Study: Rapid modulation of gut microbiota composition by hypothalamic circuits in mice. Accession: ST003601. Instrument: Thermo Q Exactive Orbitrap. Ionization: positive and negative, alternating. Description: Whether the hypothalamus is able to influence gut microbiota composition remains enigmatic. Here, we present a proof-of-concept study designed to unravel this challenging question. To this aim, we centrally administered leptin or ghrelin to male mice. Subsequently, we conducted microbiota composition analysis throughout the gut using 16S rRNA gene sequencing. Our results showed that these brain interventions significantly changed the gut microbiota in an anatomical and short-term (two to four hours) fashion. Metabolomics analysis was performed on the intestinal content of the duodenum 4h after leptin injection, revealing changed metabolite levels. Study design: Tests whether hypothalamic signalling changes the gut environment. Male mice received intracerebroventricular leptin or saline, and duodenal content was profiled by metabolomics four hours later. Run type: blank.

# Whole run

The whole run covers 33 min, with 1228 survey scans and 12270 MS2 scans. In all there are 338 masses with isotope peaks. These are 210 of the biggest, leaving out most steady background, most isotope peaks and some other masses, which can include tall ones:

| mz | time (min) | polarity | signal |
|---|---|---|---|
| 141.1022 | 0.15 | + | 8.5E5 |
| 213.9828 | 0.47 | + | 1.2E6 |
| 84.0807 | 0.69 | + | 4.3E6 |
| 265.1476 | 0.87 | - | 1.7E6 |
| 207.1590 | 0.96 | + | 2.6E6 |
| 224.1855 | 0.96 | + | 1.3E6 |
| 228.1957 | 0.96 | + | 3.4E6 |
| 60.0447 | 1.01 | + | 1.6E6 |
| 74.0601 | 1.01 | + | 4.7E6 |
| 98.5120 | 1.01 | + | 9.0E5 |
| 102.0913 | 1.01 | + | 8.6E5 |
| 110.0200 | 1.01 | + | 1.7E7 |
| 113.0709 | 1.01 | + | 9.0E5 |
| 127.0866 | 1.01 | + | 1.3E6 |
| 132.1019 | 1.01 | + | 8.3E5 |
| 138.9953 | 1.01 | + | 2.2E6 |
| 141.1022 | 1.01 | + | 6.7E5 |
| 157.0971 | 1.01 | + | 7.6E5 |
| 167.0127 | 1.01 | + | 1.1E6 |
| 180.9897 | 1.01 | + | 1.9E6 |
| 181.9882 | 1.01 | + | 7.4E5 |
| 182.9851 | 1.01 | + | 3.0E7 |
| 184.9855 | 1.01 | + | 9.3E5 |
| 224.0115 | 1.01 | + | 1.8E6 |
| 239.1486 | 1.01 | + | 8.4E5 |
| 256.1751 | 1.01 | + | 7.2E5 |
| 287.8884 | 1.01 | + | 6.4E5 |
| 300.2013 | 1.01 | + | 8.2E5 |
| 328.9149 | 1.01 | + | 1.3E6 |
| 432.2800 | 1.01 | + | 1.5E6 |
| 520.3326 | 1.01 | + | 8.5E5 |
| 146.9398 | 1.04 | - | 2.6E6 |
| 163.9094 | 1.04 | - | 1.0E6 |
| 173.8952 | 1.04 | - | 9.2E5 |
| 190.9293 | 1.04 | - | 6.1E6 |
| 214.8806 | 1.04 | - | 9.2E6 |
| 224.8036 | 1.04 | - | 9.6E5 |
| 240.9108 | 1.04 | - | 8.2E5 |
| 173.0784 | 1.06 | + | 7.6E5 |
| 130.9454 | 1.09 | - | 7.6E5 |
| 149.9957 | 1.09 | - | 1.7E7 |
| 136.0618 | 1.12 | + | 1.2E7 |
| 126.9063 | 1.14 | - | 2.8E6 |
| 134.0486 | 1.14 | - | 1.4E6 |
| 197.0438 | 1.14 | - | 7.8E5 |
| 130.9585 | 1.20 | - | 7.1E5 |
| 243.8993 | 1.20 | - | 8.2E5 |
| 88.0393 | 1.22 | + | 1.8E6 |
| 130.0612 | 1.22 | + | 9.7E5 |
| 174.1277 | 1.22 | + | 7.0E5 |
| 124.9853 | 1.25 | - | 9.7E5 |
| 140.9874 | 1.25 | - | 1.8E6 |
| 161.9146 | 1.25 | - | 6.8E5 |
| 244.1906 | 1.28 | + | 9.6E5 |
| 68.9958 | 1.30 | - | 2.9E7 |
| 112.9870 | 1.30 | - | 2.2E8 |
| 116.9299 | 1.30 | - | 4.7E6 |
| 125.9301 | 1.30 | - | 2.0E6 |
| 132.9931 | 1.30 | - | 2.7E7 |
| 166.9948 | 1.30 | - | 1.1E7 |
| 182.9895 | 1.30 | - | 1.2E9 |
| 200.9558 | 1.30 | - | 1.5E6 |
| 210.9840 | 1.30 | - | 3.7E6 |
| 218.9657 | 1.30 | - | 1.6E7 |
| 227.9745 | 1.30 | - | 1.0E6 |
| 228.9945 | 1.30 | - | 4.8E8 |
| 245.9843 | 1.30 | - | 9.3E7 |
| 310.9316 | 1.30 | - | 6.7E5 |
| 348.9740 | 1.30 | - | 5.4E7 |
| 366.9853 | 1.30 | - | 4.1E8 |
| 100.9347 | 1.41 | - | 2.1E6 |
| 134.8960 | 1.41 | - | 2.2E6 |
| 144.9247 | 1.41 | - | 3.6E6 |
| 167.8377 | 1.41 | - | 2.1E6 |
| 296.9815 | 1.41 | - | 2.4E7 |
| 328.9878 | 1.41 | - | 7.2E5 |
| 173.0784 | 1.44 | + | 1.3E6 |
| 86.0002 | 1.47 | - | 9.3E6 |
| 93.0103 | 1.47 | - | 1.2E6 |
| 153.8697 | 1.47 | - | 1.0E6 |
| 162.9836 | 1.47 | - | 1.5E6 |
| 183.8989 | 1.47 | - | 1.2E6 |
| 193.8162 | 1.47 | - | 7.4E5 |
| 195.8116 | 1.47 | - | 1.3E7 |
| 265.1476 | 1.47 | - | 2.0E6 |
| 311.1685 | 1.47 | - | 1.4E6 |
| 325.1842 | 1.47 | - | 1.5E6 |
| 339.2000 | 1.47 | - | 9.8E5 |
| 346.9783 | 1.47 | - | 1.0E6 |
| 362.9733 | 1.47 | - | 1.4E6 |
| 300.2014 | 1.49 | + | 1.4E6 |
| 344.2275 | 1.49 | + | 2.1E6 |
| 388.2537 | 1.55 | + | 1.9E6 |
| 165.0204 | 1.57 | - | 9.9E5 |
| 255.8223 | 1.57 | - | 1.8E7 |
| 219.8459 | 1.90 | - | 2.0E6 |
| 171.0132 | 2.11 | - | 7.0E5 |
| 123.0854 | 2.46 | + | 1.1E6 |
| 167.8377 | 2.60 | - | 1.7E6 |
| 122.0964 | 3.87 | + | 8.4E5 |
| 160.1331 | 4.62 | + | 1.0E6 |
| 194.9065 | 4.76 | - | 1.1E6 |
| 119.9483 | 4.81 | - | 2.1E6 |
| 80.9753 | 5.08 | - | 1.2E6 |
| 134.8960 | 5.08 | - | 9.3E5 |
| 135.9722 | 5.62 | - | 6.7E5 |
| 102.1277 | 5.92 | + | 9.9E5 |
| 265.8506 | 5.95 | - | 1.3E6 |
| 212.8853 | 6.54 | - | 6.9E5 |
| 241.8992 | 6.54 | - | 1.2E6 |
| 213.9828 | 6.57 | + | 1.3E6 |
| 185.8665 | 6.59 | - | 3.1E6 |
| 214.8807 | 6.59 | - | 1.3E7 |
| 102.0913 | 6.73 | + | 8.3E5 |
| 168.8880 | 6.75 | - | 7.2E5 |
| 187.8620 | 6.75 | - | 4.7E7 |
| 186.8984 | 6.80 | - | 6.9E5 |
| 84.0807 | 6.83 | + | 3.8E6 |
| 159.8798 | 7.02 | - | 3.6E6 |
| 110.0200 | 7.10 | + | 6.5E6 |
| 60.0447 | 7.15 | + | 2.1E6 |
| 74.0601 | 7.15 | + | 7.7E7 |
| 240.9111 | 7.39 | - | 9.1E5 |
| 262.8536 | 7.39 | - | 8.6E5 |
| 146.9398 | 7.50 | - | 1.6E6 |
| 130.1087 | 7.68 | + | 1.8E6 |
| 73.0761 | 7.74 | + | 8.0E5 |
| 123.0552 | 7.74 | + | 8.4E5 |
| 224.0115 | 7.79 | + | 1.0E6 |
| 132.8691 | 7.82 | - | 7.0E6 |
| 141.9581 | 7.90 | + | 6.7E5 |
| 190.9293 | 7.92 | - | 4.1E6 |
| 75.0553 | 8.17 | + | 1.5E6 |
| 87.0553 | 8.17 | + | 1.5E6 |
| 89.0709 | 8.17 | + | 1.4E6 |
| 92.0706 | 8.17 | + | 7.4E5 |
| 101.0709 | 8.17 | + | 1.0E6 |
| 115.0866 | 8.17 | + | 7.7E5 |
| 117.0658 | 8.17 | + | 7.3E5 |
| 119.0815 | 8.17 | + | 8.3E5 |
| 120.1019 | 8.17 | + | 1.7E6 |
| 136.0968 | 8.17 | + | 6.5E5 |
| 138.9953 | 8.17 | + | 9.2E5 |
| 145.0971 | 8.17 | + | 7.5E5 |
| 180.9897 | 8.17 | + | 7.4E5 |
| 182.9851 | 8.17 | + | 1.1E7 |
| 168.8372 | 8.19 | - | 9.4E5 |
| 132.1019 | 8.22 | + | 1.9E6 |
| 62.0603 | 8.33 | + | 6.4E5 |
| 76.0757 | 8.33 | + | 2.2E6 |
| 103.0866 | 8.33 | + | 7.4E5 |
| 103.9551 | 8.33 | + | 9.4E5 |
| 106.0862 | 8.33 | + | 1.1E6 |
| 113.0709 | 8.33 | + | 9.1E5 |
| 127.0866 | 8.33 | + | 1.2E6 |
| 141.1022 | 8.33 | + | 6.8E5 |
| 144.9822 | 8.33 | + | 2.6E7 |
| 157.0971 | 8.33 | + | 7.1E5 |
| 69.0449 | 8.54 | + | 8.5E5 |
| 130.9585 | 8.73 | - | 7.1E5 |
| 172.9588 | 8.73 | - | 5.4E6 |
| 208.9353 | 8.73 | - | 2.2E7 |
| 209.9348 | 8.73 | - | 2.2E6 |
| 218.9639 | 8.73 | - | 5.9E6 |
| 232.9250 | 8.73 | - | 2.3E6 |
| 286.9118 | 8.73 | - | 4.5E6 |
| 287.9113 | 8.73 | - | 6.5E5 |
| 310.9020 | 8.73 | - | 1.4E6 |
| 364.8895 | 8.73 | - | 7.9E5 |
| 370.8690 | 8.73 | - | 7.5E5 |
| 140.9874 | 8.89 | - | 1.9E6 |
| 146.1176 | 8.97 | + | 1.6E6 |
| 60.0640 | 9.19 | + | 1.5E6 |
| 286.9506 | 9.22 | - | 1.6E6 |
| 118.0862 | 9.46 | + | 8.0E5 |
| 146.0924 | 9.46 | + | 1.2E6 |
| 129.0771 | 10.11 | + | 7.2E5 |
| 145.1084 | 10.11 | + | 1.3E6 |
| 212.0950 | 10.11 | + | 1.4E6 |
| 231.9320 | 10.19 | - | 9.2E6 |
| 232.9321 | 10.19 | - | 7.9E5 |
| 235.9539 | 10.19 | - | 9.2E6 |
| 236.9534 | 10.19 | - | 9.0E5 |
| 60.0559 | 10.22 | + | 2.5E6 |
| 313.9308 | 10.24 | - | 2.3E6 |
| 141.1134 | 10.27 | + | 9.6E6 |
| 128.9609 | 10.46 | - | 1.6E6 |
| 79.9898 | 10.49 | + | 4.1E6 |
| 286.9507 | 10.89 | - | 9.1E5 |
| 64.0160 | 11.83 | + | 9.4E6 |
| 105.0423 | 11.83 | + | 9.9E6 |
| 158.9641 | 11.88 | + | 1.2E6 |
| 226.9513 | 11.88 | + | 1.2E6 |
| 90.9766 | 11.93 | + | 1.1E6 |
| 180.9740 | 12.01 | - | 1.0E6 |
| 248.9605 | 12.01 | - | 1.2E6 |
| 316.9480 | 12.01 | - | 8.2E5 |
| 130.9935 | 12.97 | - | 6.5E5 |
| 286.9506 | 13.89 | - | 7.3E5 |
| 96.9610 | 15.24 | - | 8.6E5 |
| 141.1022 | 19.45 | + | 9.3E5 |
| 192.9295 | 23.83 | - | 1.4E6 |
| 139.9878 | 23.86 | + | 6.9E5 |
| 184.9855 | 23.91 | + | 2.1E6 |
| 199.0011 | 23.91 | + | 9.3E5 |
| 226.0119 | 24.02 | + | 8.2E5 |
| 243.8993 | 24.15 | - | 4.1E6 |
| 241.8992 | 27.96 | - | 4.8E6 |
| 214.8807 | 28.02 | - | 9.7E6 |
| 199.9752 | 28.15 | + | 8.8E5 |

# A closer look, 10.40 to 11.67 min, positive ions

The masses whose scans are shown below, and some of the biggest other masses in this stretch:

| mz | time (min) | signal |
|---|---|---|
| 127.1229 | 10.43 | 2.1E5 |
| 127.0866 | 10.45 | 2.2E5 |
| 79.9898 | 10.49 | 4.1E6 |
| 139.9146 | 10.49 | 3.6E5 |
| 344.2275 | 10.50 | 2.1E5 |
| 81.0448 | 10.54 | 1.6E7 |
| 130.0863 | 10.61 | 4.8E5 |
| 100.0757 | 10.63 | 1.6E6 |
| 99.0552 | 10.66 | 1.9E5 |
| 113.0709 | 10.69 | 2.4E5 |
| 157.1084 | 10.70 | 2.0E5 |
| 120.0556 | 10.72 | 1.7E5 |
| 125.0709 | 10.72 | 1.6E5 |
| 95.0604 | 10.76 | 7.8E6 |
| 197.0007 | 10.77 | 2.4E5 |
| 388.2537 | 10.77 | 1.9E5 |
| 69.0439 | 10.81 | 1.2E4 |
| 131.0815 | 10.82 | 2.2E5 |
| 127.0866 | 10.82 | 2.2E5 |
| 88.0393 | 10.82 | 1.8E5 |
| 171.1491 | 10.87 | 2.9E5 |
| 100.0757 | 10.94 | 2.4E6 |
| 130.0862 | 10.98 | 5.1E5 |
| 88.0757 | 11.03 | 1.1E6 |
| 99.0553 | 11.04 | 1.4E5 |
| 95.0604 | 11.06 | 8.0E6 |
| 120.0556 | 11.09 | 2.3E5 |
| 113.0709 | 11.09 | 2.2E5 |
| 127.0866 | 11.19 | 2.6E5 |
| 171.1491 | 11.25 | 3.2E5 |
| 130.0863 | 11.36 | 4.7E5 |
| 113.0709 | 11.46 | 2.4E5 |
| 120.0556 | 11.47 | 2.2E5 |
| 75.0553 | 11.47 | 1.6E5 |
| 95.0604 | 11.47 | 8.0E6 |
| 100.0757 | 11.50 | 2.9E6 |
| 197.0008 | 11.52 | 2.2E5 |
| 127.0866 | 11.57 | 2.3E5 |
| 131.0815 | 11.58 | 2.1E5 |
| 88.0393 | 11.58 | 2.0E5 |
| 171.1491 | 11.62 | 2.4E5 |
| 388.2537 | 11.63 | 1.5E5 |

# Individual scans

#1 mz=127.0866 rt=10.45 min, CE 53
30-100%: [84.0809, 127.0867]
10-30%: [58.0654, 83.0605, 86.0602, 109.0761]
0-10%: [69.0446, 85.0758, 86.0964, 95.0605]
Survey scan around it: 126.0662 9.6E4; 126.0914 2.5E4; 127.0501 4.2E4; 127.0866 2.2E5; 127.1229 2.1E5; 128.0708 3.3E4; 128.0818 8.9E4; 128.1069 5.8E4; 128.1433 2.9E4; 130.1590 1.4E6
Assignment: The ion is C6H11N2O+. (p = 0.97).
Assigned peaks:
- 58.0654 = C3H8N+ (C3H3NO lost)
- 69.0446 = C3H5N2+ (C3H6O lost)
- 83.0605 = C4H7N2+ (C2H4O lost)
- 84.0809 = C5H10N+ (HNCO lost)
- 85.0758 = C4H9N2+ (C2H2O lost)
- 86.0602 = C4H8NO+ (C2H3N lost)
- 95.0605 = C5H7N2+ (CH4O lost)
- 109.0761 = C6H9N2+ (H2O lost)
- 127.0867 = precursor

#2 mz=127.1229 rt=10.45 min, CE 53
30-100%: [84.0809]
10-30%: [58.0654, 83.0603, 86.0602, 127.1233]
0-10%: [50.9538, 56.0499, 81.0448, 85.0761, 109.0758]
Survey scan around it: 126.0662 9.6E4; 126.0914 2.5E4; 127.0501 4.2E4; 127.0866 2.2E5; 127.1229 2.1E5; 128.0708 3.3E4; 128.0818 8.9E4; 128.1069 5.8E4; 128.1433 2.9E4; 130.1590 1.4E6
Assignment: The ion is C7H15N2+. (p = 0.99).
Assigned peaks:
- 56.0499 = C3H6N+ (C4H9N lost)
- 58.0654 = C3H8N+ (C4H7N lost)
- 83.0603 = C4H7N2+ (C3H8 lost)
- 84.0809 = C5H10N+ (C2H5N lost)
- 85.0761 = C4H9N2+ (C3H6 lost)
- 127.1233 = precursor

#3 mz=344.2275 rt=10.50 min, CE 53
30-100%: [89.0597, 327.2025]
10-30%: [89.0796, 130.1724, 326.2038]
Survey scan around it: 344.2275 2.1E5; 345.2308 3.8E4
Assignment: Tentatively heptaethylene glycol, OCCOCCOCCOCCOCCOCCOCCO or a related isomer (C14H30O8, [M+NH4]+). (p = 0.64).
Chance of each structure for C14H30O8 [M+NH4]+:
- heptaethylene glycol, OCCOCCOCCOCCOCCOCCOCCO (0.32)
- not listed (0.68)
Assigned peaks:
- 89.0597 = C4H9O2+
- 327.2025 = C14H31O8+ (NH3 lost)

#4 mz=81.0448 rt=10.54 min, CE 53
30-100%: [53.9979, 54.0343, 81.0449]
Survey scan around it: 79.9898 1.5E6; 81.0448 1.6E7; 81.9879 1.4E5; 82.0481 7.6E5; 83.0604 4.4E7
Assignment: The ion is C4H5N2+. (p = 0.99).
Chance of each structure for C4H4N2 [M+H]+:
- Pyrimidine, c1cncnc1 (0.16)
- Pyrazine, c1cnccn1 (0.09)
- Pyridazine, c1ccnnc1 (0.03)
- not listed (0.72)
Assigned peaks:
- 54.0343 = C3H4N+ (HCN lost)
- 81.0449 = precursor

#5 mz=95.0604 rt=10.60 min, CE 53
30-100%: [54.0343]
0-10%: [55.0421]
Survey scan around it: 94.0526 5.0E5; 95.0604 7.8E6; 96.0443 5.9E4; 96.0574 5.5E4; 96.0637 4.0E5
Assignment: The ion is C5H7N2+. (p = 1.00).
Assigned peaks:
- 54.0343 = C3H4N+ (C2H3N lost)

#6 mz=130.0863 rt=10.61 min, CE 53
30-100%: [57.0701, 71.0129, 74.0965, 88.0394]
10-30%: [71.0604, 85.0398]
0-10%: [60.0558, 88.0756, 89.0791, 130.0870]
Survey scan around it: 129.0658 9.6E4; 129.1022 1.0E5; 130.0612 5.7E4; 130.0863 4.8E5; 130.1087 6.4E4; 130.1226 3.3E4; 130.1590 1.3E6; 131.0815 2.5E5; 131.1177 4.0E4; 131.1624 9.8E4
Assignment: C6H12NO2+; most likely C6H11NO2 as [M+H]+. No structure assigned. (p = 0.92).
Chance of each structure for C6H11NO2 [M+H]+:
- CC(C)NC(=O)C=CO (in silico) (0.09)
- 3-propoxyprop-2-enamide, CCCOC=CC(N)=O (0.03)
- 3-hydroxy-N-propylprop-2-enamide, CCCNC(=O)C=CO (0.03)
- not listed (0.85)
Assigned peaks:
- 57.0701 = C4H9+ (C2H3NO2 lost)
- 71.0129 = C3H3O2+ (C3H9N lost)
- 74.0965 = C4H12N+ (C2O2 lost)
- 88.0394 = C3H6NO2+ (C3H6 lost)
- 88.0756 = C4H10NO+ (C2H2O lost)
- 130.0870 = precursor

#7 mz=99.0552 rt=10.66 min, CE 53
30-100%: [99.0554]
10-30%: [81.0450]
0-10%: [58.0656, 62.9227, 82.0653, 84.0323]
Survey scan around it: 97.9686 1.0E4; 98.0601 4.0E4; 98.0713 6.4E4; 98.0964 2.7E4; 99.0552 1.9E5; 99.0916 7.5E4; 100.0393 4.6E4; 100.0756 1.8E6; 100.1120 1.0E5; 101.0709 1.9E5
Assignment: C4H7N2O+; most likely C4H6N2O as [M+H]+. No structure assigned. (p = 0.91).
Chance of each structure for C4H6N2O [M+H]+:
- 1H-imidazol-5-ylmethanol, OCc1cnc[nH]1 (0.30)
- not listed (0.70)
Assigned peaks:
- 81.0450 = C4H5N2+ (H2O lost)
- 99.0554 = precursor

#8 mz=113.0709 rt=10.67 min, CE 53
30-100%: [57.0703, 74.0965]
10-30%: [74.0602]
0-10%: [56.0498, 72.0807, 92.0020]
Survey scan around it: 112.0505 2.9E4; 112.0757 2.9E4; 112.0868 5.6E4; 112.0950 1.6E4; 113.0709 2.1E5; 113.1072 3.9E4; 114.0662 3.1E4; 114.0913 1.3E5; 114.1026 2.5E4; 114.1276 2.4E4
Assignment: The ion is C5H9N2O+. A better scan would help confirm this. Some main peaks are unassigned, so the spectrum may be mixed.

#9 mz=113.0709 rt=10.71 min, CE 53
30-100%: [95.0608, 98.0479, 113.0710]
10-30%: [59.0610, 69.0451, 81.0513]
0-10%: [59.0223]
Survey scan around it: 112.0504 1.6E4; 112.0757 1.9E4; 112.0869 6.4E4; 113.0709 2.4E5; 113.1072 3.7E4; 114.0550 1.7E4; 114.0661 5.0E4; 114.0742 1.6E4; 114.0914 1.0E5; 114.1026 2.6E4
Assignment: The ion is C5H9N2O+. (p = 0.99).
Assigned peaks:
- 59.0610 = C2H7N2+ (C3H2O lost)
- 69.0451 = C3H5N2+ (C2H4O lost)
- 95.0608 = C5H7N2+ (H2O lost)
- 113.0710 = precursor

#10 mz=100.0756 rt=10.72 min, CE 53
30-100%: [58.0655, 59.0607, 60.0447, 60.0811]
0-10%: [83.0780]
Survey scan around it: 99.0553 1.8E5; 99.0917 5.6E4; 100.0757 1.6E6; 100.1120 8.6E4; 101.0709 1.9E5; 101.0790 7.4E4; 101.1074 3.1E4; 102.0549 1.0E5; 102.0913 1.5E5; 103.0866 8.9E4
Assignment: The ion is C5H10NO+. (p = 1.00).
Assigned peaks:
- 58.0655 = C3H8N+ (C2H2O lost)
- 60.0447 = C2H6NO+ (C3H4 lost)

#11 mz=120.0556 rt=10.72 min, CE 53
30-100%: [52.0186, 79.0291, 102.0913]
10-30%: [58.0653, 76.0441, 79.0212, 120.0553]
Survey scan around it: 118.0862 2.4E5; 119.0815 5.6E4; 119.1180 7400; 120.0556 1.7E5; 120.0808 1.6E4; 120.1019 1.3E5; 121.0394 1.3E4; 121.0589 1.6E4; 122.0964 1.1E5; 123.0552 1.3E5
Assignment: The ion is C6H6N3+. (p = 0.98).
Assigned peaks:
- 52.0186 = C3H2N+ (C3H4N2 lost)
- 79.0291 = C4H3N2+ (C2H3N lost)
- 120.0553 = precursor

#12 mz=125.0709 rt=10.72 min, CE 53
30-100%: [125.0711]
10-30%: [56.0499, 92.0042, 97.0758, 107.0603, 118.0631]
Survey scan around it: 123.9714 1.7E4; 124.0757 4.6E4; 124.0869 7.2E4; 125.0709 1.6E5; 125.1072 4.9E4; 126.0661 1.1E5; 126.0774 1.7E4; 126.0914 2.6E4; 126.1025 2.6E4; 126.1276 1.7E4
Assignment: C6H9N2O+; most likely C6H8N2O as [M+H]+. No structure assigned. (p = 0.73).
Assigned peaks:
- 56.0499 = C3H6N+ (C3H3NO lost)
- 97.0758 = C5H9N2+ (CO lost)
- 107.0603 = C6H7N2+ (H2O lost)
- 125.0711 = precursor

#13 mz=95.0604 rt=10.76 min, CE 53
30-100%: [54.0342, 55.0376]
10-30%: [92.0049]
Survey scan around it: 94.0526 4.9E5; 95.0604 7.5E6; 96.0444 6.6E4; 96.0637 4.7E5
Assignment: The ion is C5H7N2+. Some main peaks are unassigned, so the spectrum may be mixed.

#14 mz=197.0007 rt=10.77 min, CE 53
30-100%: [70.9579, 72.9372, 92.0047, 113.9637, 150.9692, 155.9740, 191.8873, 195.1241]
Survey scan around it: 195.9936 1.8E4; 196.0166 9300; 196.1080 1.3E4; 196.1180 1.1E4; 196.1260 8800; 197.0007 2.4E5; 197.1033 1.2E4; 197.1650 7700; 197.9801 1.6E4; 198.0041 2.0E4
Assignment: Likely inorganic or metal-containing ion. (p = 0.65)

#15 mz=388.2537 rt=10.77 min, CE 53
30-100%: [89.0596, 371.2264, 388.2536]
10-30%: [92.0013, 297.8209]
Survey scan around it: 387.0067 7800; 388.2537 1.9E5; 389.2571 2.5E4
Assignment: Tentative composition C16H38NO9+.

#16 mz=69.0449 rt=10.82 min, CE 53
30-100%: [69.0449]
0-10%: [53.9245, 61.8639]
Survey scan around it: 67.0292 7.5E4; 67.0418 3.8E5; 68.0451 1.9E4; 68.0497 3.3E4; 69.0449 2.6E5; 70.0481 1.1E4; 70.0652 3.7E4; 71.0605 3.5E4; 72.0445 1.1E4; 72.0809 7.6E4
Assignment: The ion is C3H5N2+. May be an in-source fragment.

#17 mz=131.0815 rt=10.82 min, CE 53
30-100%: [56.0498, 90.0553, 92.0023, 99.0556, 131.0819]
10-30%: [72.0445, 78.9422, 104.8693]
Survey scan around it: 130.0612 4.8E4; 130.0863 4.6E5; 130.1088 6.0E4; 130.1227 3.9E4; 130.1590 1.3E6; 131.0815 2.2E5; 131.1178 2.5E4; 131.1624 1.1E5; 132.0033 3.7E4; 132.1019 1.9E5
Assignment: The ion is C5H11N2O2+. (p = 0.91).
Assigned peaks:
- 56.0498 = C3H6N+ (C2H5NO2 lost)
- 72.0445 = C3H6NO+ (C2H5NO lost)
- 90.0553 = C3H8NO2+ (C2H3N lost)
- 99.0556 = C4H7N2O+ (CH4O lost)
- 131.0819 = precursor

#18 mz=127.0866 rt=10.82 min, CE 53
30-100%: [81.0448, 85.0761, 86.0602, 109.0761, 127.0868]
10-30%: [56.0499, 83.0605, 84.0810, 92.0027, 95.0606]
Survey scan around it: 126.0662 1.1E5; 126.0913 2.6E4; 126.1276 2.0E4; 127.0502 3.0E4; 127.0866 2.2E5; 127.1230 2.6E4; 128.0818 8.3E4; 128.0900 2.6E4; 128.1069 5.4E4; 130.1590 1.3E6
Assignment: The ion is C6H11N2O+. (p = 1.00).
Assigned peaks:
- 56.0499 = C3H6N+ (C3H5NO lost)
- 81.0448 = C4H5N2+ (C2H6O lost)
- 83.0605 = C4H7N2+ (C2H4O lost)
- 84.0810 = C5H10N+ (HNCO lost)
- 85.0761 = C4H9N2+ (C2H2O lost)
- 86.0602 = C4H8NO+ (C2H3N lost)
- 95.0606 = C5H7N2+ (CH4O lost)
- 109.0761 = C6H9N2+ (H2O lost)
- 127.0868 = precursor

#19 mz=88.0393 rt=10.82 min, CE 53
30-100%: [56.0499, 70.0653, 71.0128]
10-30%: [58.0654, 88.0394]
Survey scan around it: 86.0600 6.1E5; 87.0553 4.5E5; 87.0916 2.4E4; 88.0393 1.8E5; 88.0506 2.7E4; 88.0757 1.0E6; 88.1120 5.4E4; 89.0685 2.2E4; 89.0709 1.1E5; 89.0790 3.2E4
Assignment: The ion is C3H6NO2+. The spectrum may be mixed.

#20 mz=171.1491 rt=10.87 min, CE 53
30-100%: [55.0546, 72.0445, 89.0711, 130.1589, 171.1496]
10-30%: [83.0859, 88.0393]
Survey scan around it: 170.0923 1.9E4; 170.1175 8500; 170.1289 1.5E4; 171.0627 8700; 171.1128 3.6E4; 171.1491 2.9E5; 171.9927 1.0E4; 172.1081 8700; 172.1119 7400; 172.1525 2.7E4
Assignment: C9H19N2O+; most likely C9H18N2O as [M+H]+. No structure assigned. (p = 0.93).
Chance of each structure for C9H18N2O [M+H]+:
- 3-Cyclohexyl-1,1-dimethylurea, CN(C)C(=O)NC1CCCCC1 (0.26)
- not listed (0.74)
Assigned peaks:
- 55.0546 = C4H7+
- 72.0445 = C3H6NO+ (C6H13N lost)
- 83.0859 = C6H11+ (C3H8N2O lost)
- 89.0711 = C3H9N2O+ (C6H10 lost)
- 171.1496 = precursor

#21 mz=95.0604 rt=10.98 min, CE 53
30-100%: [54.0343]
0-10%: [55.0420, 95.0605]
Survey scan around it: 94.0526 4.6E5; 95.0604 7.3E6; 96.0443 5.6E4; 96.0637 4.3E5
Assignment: The ion is C5H7N2+. (p = 1.00).
Assigned peaks:
- 54.0343 = C3H4N+ (C2H3N lost)
- 95.0605 = precursor

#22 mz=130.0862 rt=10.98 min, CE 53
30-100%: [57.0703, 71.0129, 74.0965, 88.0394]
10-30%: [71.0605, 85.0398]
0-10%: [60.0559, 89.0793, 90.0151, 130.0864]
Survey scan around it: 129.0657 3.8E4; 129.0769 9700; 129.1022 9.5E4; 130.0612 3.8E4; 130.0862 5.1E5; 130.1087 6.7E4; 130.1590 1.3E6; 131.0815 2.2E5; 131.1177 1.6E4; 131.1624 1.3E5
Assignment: C6H12NO2+; most likely C6H11NO2 as [M+H]+. No structure assigned. (p = 0.93).
Chance of each structure for C6H11NO2 [M+H]+:
- CC(C)NC(=O)C=CO (in silico) (0.09)
- 3-propoxyprop-2-enamide, CCCOC=CC(N)=O (0.03)
- 3-hydroxy-N-propylprop-2-enamide, CCCNC(=O)C=CO (0.03)
- not listed (0.85)
Assigned peaks:
- 57.0703 = C4H9+ (C2H3NO2 lost)
- 71.0129 = C3H3O2+ (C3H9N lost)
- 74.0965 = C4H12N+ (C2O2 lost)
- 88.0394 = C3H6NO2+ (C3H6 lost)
- 130.0864 = precursor

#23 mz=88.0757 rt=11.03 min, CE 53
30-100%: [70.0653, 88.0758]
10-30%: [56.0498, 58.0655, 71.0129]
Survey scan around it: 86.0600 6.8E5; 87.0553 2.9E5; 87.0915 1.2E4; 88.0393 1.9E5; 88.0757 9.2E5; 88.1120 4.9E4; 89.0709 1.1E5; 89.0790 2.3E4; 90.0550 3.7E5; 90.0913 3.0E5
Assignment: C4H10NO+; most likely C4H9NO as [M+H]+. No structure assigned. (p = 0.91).
Chance of each structure for C4H9NO [M+H]+:
- 2-(1-Aziridinyl)ethanol, OCCN1CC1 (0.09)
- butanal oxime, CCCC=NO (0.03)
- N-propylformamide, CCCNC=O (0.03)
- not listed (0.85)
Assigned peaks:
- 56.0498 = C3H6N+ (CH4O lost)
- 58.0655 = C3H8N+ (CH2O lost)
- 70.0653 = C4H8N+ (H2O lost)
- 88.0758 = precursor

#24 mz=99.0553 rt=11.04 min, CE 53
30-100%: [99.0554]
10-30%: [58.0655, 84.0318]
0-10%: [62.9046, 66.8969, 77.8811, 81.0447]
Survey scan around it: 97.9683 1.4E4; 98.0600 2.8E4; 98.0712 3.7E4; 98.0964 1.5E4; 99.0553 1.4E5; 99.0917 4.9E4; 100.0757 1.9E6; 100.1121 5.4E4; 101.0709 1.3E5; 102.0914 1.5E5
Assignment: Tentative composition C4H7N2O+.

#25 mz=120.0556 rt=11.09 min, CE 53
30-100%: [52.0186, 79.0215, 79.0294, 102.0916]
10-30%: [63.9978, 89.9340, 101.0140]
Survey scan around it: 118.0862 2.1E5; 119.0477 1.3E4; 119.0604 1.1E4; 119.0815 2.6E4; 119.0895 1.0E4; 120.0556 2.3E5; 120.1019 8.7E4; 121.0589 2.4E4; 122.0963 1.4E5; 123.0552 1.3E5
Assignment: The ion is C6H6N3+. (p = 0.98).
Assigned peaks:
- 52.0186 = C3H2N+ (C3H4N2 lost)
- 79.0294 = C4H3N2+ (C2H3N lost)

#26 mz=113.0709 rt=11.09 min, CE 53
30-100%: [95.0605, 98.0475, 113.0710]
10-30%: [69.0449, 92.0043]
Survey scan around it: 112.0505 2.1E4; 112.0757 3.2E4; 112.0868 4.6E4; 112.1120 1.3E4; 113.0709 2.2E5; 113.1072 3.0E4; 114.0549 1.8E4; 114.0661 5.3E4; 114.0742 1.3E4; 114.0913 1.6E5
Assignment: The ion is C5H9N2O+. (p = 0.99).
Assigned peaks:
- 69.0449 = C3H5N2+ (C2H4O lost)
- 95.0605 = C5H7N2+ (H2O lost)
- 113.0710 = precursor

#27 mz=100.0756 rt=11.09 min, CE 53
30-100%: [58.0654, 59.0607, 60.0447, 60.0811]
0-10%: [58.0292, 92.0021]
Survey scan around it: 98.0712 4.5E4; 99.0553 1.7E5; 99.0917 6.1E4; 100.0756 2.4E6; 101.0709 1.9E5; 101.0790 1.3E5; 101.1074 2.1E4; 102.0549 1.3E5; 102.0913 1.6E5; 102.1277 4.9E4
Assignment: The ion is C5H10NO+. (p = 1.00).
Assigned peaks:
- 58.0292 = C2H4NO+ (C3H6 lost)
- 58.0654 = C3H8N+ (C2H2O lost)
- 60.0447 = C2H6NO+ (C3H4 lost)

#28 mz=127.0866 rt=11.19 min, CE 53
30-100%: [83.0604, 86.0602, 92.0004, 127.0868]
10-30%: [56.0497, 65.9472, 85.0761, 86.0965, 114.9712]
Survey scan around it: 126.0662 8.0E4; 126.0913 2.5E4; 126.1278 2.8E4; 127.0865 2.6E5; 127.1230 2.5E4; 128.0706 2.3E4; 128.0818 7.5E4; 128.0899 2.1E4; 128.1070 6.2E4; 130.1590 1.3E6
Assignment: The ion is C6H11N2O+. (p = 0.97).
Assigned peaks:
- 56.0497 = C3H6N+ (C3H5NO lost)
- 83.0604 = C4H7N2+ (C2H4O lost)
- 85.0761 = C4H9N2+ (C2H2O lost)
- 86.0602 = C4H8NO+ (C2H3N lost)
- 127.0868 = precursor

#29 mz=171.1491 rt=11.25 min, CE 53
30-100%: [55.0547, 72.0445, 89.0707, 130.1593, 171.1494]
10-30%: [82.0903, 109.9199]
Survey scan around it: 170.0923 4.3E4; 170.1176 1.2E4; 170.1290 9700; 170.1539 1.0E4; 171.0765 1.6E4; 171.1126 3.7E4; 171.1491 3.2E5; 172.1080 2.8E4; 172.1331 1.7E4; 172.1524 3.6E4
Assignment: C9H19N2O+; most likely C9H18N2O as [M+H]+. No structure assigned. (p = 0.91).
Chance of each structure for C9H18N2O [M+H]+:
- 3-Cyclohexyl-1,1-dimethylurea, CN(C)C(=O)NC1CCCCC1 (0.26)
- not listed (0.74)
Assigned peaks:
- 55.0547 = C4H7+
- 72.0445 = C3H6NO+ (C6H13N lost)
- 89.0707 = C3H9N2O+ (C6H10 lost)
- 171.1494 = precursor

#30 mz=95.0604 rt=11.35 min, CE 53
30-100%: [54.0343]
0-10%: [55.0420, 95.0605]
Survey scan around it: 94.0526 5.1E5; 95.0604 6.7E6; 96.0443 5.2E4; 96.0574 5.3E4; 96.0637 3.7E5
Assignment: The ion is C5H7N2+. (p = 1.00).
Assigned peaks:
- 54.0343 = C3H4N+ (C2H3N lost)
- 95.0605 = precursor

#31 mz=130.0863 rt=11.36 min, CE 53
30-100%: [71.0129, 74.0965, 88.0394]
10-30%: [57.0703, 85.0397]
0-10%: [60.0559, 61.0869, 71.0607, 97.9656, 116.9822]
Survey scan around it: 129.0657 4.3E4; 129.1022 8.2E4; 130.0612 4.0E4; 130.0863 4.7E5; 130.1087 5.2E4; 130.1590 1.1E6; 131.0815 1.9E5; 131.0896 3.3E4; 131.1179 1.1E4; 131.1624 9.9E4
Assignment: C6H12NO2+; most likely C6H11NO2 as [M+H]+. No structure assigned. (p = 0.93).
Chance of each structure for C6H11NO2 [M+H]+:
- CC(C)NC(=O)C=CO (in silico) (0.09)
- 3-propoxyprop-2-enamide, CCCOC=CC(N)=O (0.03)
- 3-hydroxy-N-propylprop-2-enamide, CCCNC(=O)C=CO (0.03)
- not listed (0.85)
Assigned peaks:
- 57.0703 = C4H9+ (C2H3NO2 lost)
- 71.0129 = C3H3O2+ (C3H9N lost)
- 74.0965 = C4H12N+ (C2O2 lost)
- 88.0394 = C3H6NO2+ (C3H6 lost)

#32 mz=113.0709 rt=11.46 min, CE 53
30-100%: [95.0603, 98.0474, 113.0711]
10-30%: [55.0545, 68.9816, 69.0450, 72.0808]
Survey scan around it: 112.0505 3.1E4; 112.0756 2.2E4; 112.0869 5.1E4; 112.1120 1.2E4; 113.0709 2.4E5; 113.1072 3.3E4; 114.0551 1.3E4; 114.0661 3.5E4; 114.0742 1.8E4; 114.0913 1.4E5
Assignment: C5H9N2O+; most likely C5H8N2O as [M+H]+. No structure assigned. (p = 0.91).
Assigned peaks:
- 55.0545 = C4H7+ (CH2N2O lost)
- 69.0450 = C3H5N2+ (C2H4O lost)
- 95.0603 = C5H7N2+ (H2O lost)
- 113.0711 = precursor

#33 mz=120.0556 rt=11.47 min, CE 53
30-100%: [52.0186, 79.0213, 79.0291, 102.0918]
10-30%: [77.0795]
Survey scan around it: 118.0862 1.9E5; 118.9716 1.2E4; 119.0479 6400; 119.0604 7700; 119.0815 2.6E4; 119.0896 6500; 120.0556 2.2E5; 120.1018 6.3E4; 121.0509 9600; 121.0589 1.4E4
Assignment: The ion is C6H6N3+. (p = 0.98).
Assigned peaks:
- 52.0186 = C3H2N+ (C3H4N2 lost)
- 79.0291 = C4H3N2+ (C2H3N lost)

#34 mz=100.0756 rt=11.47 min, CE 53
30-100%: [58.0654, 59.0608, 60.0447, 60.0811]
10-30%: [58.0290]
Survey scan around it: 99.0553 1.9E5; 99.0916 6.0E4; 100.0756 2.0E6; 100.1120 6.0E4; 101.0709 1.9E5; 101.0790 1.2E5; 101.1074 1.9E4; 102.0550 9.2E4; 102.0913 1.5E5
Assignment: The ion is C5H10NO+. (p = 1.00).
Assigned peaks:
- 58.0290 = C2H4NO+ (C3H6 lost)
- 58.0654 = C3H8N+ (C2H2O lost)
- 60.0447 = C2H6NO+ (C3H4 lost)

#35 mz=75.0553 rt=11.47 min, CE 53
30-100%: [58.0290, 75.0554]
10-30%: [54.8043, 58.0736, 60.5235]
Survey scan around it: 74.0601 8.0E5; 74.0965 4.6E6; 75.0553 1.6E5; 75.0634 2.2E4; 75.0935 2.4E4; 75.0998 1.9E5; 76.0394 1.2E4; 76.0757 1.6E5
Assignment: C2H7N2O+; most likely C2H6N2O as [M+H]+. No structure assigned. The spectrum may be mixed.

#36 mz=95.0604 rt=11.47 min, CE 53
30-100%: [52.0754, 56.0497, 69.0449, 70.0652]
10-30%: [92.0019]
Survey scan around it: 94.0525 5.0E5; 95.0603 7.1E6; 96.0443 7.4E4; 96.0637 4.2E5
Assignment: The ion is C5H7N2+. (p = 1.00).
Chance of each structure for C5H8N2O [M+H-H2O]+:
- OCCn1ccnc1 (0.13)
- not listed (0.87)
Assigned peaks:
- 56.0497 = C3H6N+ (C2HN lost)
- 69.0449 = C3H5N2+ (C2H2 lost)

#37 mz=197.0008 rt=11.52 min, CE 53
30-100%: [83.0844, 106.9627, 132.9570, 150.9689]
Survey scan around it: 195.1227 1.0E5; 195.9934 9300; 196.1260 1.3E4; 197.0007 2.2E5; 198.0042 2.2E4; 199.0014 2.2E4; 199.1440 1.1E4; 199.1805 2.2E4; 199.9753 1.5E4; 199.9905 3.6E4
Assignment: Likely inorganic or metal-containing ion. (p = 0.65)

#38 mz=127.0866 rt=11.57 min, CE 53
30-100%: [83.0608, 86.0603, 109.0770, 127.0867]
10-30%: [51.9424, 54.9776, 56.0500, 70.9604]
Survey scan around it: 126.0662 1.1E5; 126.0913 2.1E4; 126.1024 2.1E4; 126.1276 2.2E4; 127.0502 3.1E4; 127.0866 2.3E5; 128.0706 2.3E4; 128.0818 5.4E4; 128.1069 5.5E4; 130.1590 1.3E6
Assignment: The ion is C6H11N2O+. (p = 1.00).
Assigned peaks:
- 56.0500 = C3H6N+ (C3H5NO lost)
- 83.0608 = C4H7N2+ (C2H4O lost)
- 86.0603 = C4H8NO+ (C2H3N lost)
- 109.0770 = C6H9N2+ (H2O lost)
- 127.0867 = precursor

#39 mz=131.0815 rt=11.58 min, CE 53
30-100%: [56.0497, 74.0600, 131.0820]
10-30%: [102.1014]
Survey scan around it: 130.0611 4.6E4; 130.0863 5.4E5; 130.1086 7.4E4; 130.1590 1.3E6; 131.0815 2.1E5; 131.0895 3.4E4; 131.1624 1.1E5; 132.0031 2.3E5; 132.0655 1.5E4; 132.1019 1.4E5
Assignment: C5H11N2O2+; most likely C5H10N2O2 as [M+H]+. No structure assigned. (p = 0.82).
Assigned peaks:
- 56.0497 = C3H6N+ (C2H5NO2 lost)
- 74.0600 = C3H8NO+ (C2H3NO lost)
- 131.0820 = precursor

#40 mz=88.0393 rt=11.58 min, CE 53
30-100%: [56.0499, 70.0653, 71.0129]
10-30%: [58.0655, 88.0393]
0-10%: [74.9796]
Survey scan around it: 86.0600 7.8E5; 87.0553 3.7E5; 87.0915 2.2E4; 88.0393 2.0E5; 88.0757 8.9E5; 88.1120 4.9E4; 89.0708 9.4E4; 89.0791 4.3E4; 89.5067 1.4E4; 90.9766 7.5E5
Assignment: The ion is C3H6NO2+. The spectrum may be mixed.

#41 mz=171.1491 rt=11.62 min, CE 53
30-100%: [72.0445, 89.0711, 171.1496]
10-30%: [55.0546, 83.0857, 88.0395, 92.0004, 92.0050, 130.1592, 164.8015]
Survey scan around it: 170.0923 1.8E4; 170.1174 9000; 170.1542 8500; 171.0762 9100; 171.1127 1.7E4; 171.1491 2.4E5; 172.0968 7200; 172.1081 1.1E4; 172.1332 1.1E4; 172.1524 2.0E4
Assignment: C9H19N2O+; most likely C9H18N2O as [M+H]+. No structure assigned. (p = 0.93).
Chance of each structure for C9H18N2O [M+H]+:
- 3-Cyclohexyl-1,1-dimethylurea, CN(C)C(=O)NC1CCCCC1 (0.25)
- not listed (0.75)
Assigned peaks:
- 55.0546 = C4H7+
- 72.0445 = C3H6NO+ (C6H13N lost)
- 83.0857 = C6H11+ (C3H8N2O lost)
- 89.0711 = C3H9N2O+ (C6H10 lost)
- 171.1496 = precursor

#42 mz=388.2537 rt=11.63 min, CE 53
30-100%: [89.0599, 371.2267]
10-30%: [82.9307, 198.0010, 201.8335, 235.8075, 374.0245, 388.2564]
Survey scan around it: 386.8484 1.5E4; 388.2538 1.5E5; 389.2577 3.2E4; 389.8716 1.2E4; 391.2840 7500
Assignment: Precursor loses NH3 to 371.2267.

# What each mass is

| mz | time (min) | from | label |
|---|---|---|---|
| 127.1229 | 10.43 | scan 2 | C7H15N2+ |
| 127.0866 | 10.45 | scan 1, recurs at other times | C6H11N2O+ (perhaps background, or a peak's tail) |
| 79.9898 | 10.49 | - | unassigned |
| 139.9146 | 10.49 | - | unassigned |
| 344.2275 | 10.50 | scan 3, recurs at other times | tentatively heptaethylene glycol or an isomer, C14H30O8 [M+NH4]+, usually a lab contaminant (perhaps background, or a peak's tail) |
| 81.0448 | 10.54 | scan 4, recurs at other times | C4H5N2+ (perhaps background, or a peak's tail) |
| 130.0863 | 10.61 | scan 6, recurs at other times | probably C6H11NO2 [M+H]+ (perhaps background, or a peak's tail) |
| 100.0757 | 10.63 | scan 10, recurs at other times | C5H10NO+ (perhaps background, or a peak's tail) |
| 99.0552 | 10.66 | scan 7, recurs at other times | probably C4H6N2O [M+H]+ (perhaps background, or a peak's tail) |
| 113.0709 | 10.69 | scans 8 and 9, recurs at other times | probably C5H9N2O+ (the spectrum may be mixed) (perhaps background, or a peak's tail) |
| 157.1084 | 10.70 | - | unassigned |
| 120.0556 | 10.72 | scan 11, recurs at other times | C6H6N3+ (perhaps background, or a peak's tail) |
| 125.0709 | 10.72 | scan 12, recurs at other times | probably C6H8N2O [M+H]+ (perhaps background, or a peak's tail) |
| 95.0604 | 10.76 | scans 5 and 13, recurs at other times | C5H7N2+ (perhaps background, or a peak's tail) |
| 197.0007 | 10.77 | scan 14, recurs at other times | probably an inorganic or metal-containing ion (perhaps background, or a peak's tail) |
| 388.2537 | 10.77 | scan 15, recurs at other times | tentatively C16H38NO9+ (perhaps background, or a peak's tail) |
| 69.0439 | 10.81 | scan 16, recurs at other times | probably C3H5N2+ (perhaps background, or a peak's tail) |
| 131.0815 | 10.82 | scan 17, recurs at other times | C5H11N2O2+ (perhaps background, or a peak's tail) |
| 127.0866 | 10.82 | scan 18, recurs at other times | C6H11N2O+ (perhaps background, or a peak's tail) |
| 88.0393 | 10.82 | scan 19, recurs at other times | probably C3H6NO2+ (the spectrum may be mixed) (perhaps background, or a peak's tail) |
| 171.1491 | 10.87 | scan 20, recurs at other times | probably C9H18N2O [M+H]+ (perhaps background, or a peak's tail) |
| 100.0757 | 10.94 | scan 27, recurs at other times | C5H10NO+ (perhaps background, or a peak's tail) |
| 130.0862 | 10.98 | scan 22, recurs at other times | probably C6H11NO2 [M+H]+ (perhaps background, or a peak's tail) |
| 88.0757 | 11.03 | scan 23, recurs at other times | probably C4H9NO [M+H]+ (perhaps background, or a peak's tail) |
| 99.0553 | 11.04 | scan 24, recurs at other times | tentatively C4H7N2O+ (perhaps background, or a peak's tail) |
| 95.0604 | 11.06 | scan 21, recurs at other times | C5H7N2+ (perhaps background, or a peak's tail) |
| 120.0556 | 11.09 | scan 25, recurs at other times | C6H6N3+ (perhaps background, or a peak's tail) |
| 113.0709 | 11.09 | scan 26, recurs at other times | C5H9N2O+ (perhaps background, or a peak's tail) |
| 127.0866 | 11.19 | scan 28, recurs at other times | C6H11N2O+ (perhaps background, or a peak's tail) |
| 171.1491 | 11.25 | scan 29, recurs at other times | probably C9H18N2O [M+H]+ (perhaps background, or a peak's tail) |
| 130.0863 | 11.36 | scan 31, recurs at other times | probably C6H11NO2 [M+H]+ (perhaps background, or a peak's tail) |
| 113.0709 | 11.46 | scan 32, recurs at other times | probably C5H8N2O [M+H]+ (perhaps background, or a peak's tail) |
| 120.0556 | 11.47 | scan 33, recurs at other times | C6H6N3+ (perhaps background, or a peak's tail) |
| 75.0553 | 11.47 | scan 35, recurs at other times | probably C2H6N2O [M+H]+ (the spectrum may be mixed) (perhaps background, or a peak's tail) |
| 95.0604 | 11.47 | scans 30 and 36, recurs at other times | C5H7N2+ (perhaps background, or a peak's tail) |
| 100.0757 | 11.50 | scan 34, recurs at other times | C5H10NO+ (perhaps background, or a peak's tail) |
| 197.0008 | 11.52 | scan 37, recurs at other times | probably an inorganic or metal-containing ion (perhaps background, or a peak's tail) |
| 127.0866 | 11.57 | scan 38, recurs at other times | C6H11N2O+ (perhaps background, or a peak's tail) |
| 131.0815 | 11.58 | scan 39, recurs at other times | probably C5H10N2O2 [M+H]+ (perhaps background, or a peak's tail) |
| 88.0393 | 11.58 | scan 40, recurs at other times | probably C3H6NO2+ (the spectrum may be mixed) (perhaps background, or a peak's tail) |
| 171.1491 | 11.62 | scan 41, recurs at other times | probably C9H18N2O [M+H]+ (perhaps background, or a peak's tail) |
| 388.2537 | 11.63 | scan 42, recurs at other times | unassigned (perhaps background, or a peak's tail) |